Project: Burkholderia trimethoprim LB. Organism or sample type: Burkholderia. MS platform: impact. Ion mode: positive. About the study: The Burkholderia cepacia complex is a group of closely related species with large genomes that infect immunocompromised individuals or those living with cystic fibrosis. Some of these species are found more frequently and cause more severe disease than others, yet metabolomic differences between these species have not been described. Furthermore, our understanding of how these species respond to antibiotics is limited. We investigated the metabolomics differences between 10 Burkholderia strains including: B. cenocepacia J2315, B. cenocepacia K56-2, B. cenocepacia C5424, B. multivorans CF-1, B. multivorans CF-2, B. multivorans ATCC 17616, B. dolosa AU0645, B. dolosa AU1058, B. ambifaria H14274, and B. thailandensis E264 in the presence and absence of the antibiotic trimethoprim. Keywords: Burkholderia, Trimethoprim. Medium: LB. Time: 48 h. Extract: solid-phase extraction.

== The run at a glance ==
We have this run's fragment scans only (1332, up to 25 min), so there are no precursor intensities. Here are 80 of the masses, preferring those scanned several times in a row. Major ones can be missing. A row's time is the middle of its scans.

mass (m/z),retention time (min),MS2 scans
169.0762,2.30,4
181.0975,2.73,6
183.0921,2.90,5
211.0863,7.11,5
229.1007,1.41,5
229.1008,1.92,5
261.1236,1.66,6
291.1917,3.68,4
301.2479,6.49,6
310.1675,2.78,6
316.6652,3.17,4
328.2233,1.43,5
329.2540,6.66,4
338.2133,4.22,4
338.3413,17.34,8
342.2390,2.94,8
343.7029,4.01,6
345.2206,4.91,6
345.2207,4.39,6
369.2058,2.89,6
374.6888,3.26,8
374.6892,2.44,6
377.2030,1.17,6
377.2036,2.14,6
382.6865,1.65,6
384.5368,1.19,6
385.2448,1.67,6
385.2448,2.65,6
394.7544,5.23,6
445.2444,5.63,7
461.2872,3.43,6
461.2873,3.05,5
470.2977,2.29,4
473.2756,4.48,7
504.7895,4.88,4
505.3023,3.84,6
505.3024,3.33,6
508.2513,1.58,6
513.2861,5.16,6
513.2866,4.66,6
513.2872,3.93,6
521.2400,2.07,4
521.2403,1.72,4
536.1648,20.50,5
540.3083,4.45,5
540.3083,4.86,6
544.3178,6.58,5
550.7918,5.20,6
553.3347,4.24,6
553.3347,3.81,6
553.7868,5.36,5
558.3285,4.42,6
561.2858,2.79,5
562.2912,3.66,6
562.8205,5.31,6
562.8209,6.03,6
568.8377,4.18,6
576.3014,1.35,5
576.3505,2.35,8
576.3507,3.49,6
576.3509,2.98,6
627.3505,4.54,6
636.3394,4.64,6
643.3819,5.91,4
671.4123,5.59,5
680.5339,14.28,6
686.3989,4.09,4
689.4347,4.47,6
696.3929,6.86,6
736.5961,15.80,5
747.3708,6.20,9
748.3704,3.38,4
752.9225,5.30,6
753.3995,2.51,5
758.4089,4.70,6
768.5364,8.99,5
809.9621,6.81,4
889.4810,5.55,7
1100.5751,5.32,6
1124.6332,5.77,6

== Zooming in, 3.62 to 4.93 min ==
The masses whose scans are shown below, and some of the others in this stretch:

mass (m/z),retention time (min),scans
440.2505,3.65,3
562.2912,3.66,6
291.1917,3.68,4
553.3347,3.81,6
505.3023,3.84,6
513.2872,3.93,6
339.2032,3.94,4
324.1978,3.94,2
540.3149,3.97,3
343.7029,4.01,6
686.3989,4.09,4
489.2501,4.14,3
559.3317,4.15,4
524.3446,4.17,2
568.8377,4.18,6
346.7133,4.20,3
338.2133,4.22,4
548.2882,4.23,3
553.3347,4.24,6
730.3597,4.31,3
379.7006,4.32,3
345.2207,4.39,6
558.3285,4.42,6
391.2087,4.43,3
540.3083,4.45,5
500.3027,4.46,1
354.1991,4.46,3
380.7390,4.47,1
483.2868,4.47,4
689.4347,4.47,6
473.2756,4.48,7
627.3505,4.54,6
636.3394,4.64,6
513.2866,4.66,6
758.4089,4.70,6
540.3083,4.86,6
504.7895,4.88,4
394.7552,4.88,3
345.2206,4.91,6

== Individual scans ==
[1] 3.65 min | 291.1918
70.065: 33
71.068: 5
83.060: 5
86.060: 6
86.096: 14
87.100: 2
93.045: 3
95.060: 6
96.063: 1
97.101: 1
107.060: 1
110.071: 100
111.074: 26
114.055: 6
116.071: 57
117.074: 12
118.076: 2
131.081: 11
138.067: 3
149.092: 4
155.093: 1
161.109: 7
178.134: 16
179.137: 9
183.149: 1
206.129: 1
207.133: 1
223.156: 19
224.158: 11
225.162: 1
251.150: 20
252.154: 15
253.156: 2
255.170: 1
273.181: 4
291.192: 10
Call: Ion formula probably C13H27N2O5+.

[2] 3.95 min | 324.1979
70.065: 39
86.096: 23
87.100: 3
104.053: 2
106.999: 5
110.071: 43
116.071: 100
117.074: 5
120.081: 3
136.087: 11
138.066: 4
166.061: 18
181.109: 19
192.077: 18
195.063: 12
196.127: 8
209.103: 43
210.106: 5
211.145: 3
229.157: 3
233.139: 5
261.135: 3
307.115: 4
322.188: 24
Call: Low-mass fragments fit 116.071 C5H10NO2+, 110.071 C5H8N3+, 86.096 C5H12N+, 70.065 C4H8N+. No formula scored well. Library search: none.

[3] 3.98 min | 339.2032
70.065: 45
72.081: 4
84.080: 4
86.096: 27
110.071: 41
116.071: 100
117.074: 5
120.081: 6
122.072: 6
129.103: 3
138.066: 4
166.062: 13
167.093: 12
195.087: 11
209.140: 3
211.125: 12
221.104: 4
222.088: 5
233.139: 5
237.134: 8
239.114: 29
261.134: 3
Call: Low-mass fragments fit 167.093 C7H11N4O+, 116.071 C5H10NO2+, 110.071 C5H8N3+, 86.096 C5H12N+, 70.065 C4H8N+. Ranked ion formulas (unconfirmed): C16H27N4O4+, score 0.24. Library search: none.

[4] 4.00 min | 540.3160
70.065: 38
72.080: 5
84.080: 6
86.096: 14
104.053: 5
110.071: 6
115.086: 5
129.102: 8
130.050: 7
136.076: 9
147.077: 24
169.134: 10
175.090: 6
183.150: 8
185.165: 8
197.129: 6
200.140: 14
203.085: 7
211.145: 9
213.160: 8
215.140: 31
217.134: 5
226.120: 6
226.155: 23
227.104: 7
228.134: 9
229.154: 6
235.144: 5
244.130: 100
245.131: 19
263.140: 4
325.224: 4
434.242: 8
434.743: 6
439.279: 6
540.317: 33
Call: Ion formula probably C29H42N5O5+. Another ion of the same compound would help confirm this.
Assigned peaks:
- 70.065 C4H8N+
- 72.080 C4H10N+
- 84.080 C5H10N+
- 86.096 C5H12N+
- 110.071 C5H8N3+
- 115.086 C5H11N2O+
- 129.102 C6H13N2O+
- 130.050 C5H8NO3+
- 136.076 C8H10NO+
- 147.077 C5H11N2O3+
- 169.134 C9H17N2O+
- 185.165 C10H21N2O+
- 197.129 C10H17N2O2+
- 200.140 C9H18N3O2+
- 203.085 C16H11+
- 211.145 C11H19N2O2+
- 213.160 C11H21N2O2+
- 215.140 C10H19N2O3+
- 217.134 C13H17N2O+
- 226.155 C11H20N3O2+
- 228.134 C10H18N3O3+
- 229.154 C11H21N2O3+
- 235.144 C13H19N2O2+
- 244.130 C10H18N3O4+
- 263.140 C14H19N2O3+
- 325.224 C16H29N4O3+
- 434.242 C26H32N3O3+
- 540.317 C29H42N5O5+ precursor

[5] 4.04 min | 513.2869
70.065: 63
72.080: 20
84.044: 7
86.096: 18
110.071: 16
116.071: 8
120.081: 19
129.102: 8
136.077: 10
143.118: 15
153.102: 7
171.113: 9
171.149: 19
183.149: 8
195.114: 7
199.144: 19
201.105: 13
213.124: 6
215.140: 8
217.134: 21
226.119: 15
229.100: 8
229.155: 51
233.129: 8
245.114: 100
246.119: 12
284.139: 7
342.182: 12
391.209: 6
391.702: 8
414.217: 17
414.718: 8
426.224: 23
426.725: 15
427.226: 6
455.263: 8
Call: Low-mass fragments fit 171.149 C9H19N2O+, 153.102 C8H13N2O+, 143.118 C7H15N2O+, 116.071 C5H10NO2+, 110.071 C5H8N3+, 86.096 C5H12N+, 84.044 C4H6NO+, 72.080 C4H10N+, 70.065 C4H8N+. No formula scored well. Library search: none.

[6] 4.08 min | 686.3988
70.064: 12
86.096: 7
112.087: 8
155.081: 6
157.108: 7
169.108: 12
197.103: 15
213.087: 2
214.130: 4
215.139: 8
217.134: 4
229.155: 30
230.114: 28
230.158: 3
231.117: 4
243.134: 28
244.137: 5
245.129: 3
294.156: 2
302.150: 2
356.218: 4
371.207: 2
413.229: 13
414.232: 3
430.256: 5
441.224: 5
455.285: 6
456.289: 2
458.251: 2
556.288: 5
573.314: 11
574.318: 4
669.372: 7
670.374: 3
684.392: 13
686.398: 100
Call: Tentatively CCC(C)C(NC(=O)C1CCCN1C(=O)C(Cc1ccccc1)NC(=O)C1CCCN1C(=O)CNC(=O)C(N)CCCNC(=N)N)C(=O)O or a related isomer (C33H51N9O7, [M+H]+).
Candidates for C33H51N9O7 [M+H]+, with the chance of each:
- CCC(C)C(NC(=O)C1CCCN1C(=O)C(Cc1ccccc1)NC(=O)C1CCCN1C(=O)CNC(=O)C(N)CCCNC(=N)N)C(=O)O (45%)
- other (55%)
Assigned peaks:
- 70.064 C4H8N+
- 86.096 C5H12N+
- 112.087 C5H10N3+
- 155.081 C7H11N2O2+
- 157.108 C6H13N4O+
- 169.108 C7H13N4O+
- 197.103 C8H13N4O2+
- 213.087 C9H13N2O4+
- 214.130 C8H16N5O2+
- 215.139 C10H19N2O3+
- 217.134 C13H17N2O+
- 229.155 C11H21N2O3+
- 230.114 C9H16N3O4+
- 243.134 C11H19N2O4+
- 245.129 C14H17N2O2+
- 294.156 C13H20N5O3+
- 302.150 C16H20N3O3+
- 441.224 C22H29N6O4+
- 556.288 C27H38N7O6+
- 573.314 C27H41N8O6+
- 669.372 C33H49N8O7+

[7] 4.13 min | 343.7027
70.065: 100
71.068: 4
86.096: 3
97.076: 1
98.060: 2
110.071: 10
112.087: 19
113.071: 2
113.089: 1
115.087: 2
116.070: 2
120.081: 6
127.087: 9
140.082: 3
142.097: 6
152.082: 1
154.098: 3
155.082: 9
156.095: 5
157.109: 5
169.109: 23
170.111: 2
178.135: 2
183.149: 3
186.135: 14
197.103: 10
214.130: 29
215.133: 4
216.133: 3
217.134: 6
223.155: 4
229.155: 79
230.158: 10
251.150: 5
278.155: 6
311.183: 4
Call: Low-mass fragments fit 142.097 C6H12N3O+, 127.087 C6H11N2O+, 112.087 C5H10N3+, 110.071 C5H8N3+, 70.065 C4H8N+. No formula scored well. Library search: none.

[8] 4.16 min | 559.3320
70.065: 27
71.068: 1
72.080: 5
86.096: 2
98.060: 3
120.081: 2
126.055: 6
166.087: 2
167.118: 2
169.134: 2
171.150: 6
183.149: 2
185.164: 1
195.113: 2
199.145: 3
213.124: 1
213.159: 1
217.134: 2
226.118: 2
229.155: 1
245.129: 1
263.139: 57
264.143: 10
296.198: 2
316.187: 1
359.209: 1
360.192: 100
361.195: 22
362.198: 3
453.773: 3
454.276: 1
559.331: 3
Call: Likely CC(C)C(N)C(=O)NC(C(=O)N1CCCC1C(=O)N1CCCC1C(=O)NC(Cc1ccccc1)C(=O)O)C(C)C or a close isomer (C29H43N5O6, [M+H]+). Likely class: Polypeptides. What was isolated is the M+1 isotope of that ion.

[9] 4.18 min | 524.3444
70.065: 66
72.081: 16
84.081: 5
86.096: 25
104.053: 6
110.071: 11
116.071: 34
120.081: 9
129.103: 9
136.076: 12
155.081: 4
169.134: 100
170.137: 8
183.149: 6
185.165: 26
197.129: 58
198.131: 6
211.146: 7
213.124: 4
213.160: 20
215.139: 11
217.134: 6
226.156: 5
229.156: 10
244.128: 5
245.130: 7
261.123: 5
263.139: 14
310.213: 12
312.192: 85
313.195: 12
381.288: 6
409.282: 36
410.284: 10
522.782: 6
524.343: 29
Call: Tentatively CC(C)CC(NC(=O)C(N)C(C)C)C(=O)N1CCCC1C(=O)NC(C(=O)N1CCCC1C(=O)O)C(C)C or a related isomer (C26H45N5O6, [M+H]+).
Candidates for C26H45N5O6 [M+H]+, with the chance of each:
- CC(C)CC(NC(=O)C(N)C(C)C)C(=O)N1CCCC1C(=O)NC(C(=O)N1CCCC1C(=O)O)C(C)C (35%)
- CCC(C)C(NC(=O)C(N)C(C)C)C(=O)N1CCCC1C(=O)NC(C(=O)N1CCCC1C(=O)O)C(C)C (in silico) (3%)
- other (62%)
Assigned peaks:
- 70.065 C4H8N+
- 72.081 C4H10N+
- 84.081 C5H10N+
- 86.096 C5H12N+
- 110.071 C5H8N3+
- 116.071 C5H10NO2+
- 129.103 C6H13N2O+
- 136.076 C8H10NO+
- 155.081 C7H11N2O2+
- 169.134 C9H17N2O+
- 185.165 C10H21N2O+
- 197.129 C10H17N2O2+
- 213.124 C10H17N2O3+
- 213.160 C11H21N2O2+
- 215.139 C10H19N2O3+
- 217.134 C13H17N2O+
- 244.128 C10H18N3O4+
- 261.123 C14H17N2O3+
- 263.139 C14H19N2O3+
- 310.213 C16H28N3O3+
- 312.192 C15H26N3O4+
- 524.343 C26H46N5O6+ precursor

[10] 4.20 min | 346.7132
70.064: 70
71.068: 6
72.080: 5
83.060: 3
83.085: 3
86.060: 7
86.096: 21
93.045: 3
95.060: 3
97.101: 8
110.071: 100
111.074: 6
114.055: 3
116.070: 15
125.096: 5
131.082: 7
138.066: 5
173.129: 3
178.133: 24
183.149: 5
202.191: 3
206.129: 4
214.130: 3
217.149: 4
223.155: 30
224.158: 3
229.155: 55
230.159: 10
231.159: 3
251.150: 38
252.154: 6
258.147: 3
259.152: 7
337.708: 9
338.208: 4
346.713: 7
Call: Low-mass fragments fit 131.082 C5H11N2O2+, 116.070 C5H10NO2+, 110.071 C5H8N3+, 97.101 C7H13+, 86.096 C5H12N+, 86.060 C4H8NO+, 70.064 C4H8N+. No formula scored well. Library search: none.

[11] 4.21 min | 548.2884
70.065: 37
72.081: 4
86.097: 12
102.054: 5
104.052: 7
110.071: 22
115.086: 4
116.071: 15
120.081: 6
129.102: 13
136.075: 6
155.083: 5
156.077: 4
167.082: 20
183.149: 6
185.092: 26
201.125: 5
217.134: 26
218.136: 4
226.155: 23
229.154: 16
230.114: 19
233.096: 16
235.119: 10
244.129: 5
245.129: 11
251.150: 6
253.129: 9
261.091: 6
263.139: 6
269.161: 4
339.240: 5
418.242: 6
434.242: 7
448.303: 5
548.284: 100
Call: Low-mass fragments fit 167.082 C8H11N2O2+, 116.071 C5H10NO2+, 115.086 C5H11N2O+, 110.071 C5H8N3+, 102.054 C4H8NO2+, 86.097 C5H12N+, 72.081 C4H10N+, 70.065 C4H8N+. No formula scored well. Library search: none.

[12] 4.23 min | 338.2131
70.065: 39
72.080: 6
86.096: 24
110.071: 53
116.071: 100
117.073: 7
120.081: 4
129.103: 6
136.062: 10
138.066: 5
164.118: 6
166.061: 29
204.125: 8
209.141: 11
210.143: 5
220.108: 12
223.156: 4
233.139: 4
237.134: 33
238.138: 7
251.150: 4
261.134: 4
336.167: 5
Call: Low-mass fragments fit 129.103 C6H13N2O+, 116.071 C5H10NO2+, 110.071 C5H8N3+, 86.096 C5H12N+, 72.080 C4H10N+, 70.065 C4H8N+. No formula scored well. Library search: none.

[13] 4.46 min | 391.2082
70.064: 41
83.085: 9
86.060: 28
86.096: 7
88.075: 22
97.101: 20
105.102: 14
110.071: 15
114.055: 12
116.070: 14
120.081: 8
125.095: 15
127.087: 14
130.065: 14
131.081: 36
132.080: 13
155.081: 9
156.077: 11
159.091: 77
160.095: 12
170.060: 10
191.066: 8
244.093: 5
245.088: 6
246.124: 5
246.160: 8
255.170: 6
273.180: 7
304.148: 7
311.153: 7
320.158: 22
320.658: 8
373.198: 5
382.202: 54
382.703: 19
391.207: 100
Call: Low-mass fragments fit 159.091 C10H11N2+, 156.077 C6H10N3O2+, 132.080 C9H10N+, 131.081 C5H11N2O2+, 130.065 C9H8N+, 127.087 C6H11N2O+, 116.070 C5H10NO2+, 114.055 C5H8NO2+, 110.071 C5H8N3+, 105.102 C4H13N2O+, 97.101 C7H13+, 88.075 C4H10NO+, 86.096 C5H12N+, 86.060 C4H8NO+, 83.085 C6H11+, 70.064 C4H8N+. No formula scored well. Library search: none.

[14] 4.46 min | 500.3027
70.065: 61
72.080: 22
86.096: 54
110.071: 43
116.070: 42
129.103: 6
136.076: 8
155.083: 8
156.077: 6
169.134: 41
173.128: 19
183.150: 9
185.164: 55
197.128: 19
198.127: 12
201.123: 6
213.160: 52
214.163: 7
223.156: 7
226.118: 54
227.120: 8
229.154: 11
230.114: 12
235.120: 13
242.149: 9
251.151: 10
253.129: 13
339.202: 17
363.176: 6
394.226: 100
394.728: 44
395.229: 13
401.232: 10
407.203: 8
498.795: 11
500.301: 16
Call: Low-mass fragments fit 173.128 C8H17N2O2+, 169.134 C9H17N2O+, 156.077 C6H10N3O2+, 136.076 C8H10NO+, 116.070 C5H10NO2+, 110.071 C5H8N3+, 86.096 C5H12N+, 72.080 C4H10N+, 70.065 C4H8N+. No formula scored well. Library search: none.

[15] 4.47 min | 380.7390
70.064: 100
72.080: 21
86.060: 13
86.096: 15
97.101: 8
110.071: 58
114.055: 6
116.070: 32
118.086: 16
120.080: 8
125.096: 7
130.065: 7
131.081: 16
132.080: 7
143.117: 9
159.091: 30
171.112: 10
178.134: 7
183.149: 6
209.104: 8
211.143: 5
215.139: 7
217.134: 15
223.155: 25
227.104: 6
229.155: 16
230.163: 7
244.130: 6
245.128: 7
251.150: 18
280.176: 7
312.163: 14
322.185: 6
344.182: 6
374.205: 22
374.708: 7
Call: Low-mass fragments fit 159.091 C10H11N2+, 132.080 C9H10N+, 131.081 C5H11N2O2+, 130.065 C9H8N+, 125.096 C8H13O+, 118.086 C5H12NO2+, 116.070 C5H10NO2+, 114.055 C5H8NO2+, 110.071 C5H8N3+, 97.101 C7H13+, 86.096 C5H12N+, 86.060 C4H8NO+, 70.064 C4H8N+. No formula scored well. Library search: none.

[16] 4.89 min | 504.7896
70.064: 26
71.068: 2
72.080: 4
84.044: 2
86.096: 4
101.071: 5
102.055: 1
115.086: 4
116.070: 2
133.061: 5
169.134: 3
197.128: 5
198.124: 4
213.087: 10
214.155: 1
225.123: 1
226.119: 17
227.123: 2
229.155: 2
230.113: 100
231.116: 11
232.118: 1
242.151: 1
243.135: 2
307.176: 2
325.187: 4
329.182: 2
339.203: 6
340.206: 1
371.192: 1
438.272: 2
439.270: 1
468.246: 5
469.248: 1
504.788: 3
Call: Low-mass fragments fit 101.071 C4H9N2O+, 70.064 C4H8N+. No formula scored well. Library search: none.

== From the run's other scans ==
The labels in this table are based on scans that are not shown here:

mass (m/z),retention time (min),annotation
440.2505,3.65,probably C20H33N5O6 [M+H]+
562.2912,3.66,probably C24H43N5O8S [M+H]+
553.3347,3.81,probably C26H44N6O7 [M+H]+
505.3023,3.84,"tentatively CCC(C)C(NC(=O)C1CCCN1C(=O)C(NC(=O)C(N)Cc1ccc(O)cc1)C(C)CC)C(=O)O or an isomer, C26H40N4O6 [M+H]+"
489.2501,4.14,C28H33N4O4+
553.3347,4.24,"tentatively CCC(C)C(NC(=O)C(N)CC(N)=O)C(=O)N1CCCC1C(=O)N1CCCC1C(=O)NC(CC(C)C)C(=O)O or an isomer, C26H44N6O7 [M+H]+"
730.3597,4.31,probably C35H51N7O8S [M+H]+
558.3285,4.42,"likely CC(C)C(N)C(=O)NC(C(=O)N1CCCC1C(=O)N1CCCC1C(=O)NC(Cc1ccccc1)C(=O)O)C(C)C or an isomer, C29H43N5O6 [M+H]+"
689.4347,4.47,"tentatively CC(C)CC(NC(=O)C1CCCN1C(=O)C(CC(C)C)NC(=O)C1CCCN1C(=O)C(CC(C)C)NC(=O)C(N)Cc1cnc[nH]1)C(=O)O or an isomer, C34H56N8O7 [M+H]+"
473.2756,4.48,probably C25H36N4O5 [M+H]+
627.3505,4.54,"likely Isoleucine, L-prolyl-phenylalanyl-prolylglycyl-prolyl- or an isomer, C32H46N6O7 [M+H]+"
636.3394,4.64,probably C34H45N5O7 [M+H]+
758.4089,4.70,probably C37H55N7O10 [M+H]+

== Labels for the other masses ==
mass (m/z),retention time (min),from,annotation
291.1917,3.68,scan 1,tentatively C13H27N2O5+
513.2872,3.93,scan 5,not assigned
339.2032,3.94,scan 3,not assigned
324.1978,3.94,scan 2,not assigned
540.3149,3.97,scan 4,tentatively C29H42N5O5+
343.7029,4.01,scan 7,not assigned
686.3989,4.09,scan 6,"tentatively CCC(C)C(NC(=O)C1CCCN1C(=O)C(Cc1ccccc1)NC(=O)C1CCCN1C(=O)CNC(=O)C(N)CCCNC(=N)N)C(=O)O or an isomer, C33H51N9O7 [M+H]+"
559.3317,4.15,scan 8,perhaps an isotope peak of C29H44N5O6+
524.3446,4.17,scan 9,"tentatively CC(C)CC(NC(=O)C(N)C(C)C)C(=O)N1CCCC1C(=O)NC(C(=O)N1CCCC1C(=O)O)C(C)C or an isomer, C26H45N5O6 [M+H]+"
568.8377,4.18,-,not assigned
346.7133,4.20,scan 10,not assigned
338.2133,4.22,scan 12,not assigned
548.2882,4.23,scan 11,not assigned
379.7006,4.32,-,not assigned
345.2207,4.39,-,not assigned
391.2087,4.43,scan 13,not assigned
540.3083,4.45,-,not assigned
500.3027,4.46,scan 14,not assigned
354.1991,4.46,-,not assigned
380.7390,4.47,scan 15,not assigned
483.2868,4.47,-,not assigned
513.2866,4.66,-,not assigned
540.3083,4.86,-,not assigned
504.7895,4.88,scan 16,not assigned
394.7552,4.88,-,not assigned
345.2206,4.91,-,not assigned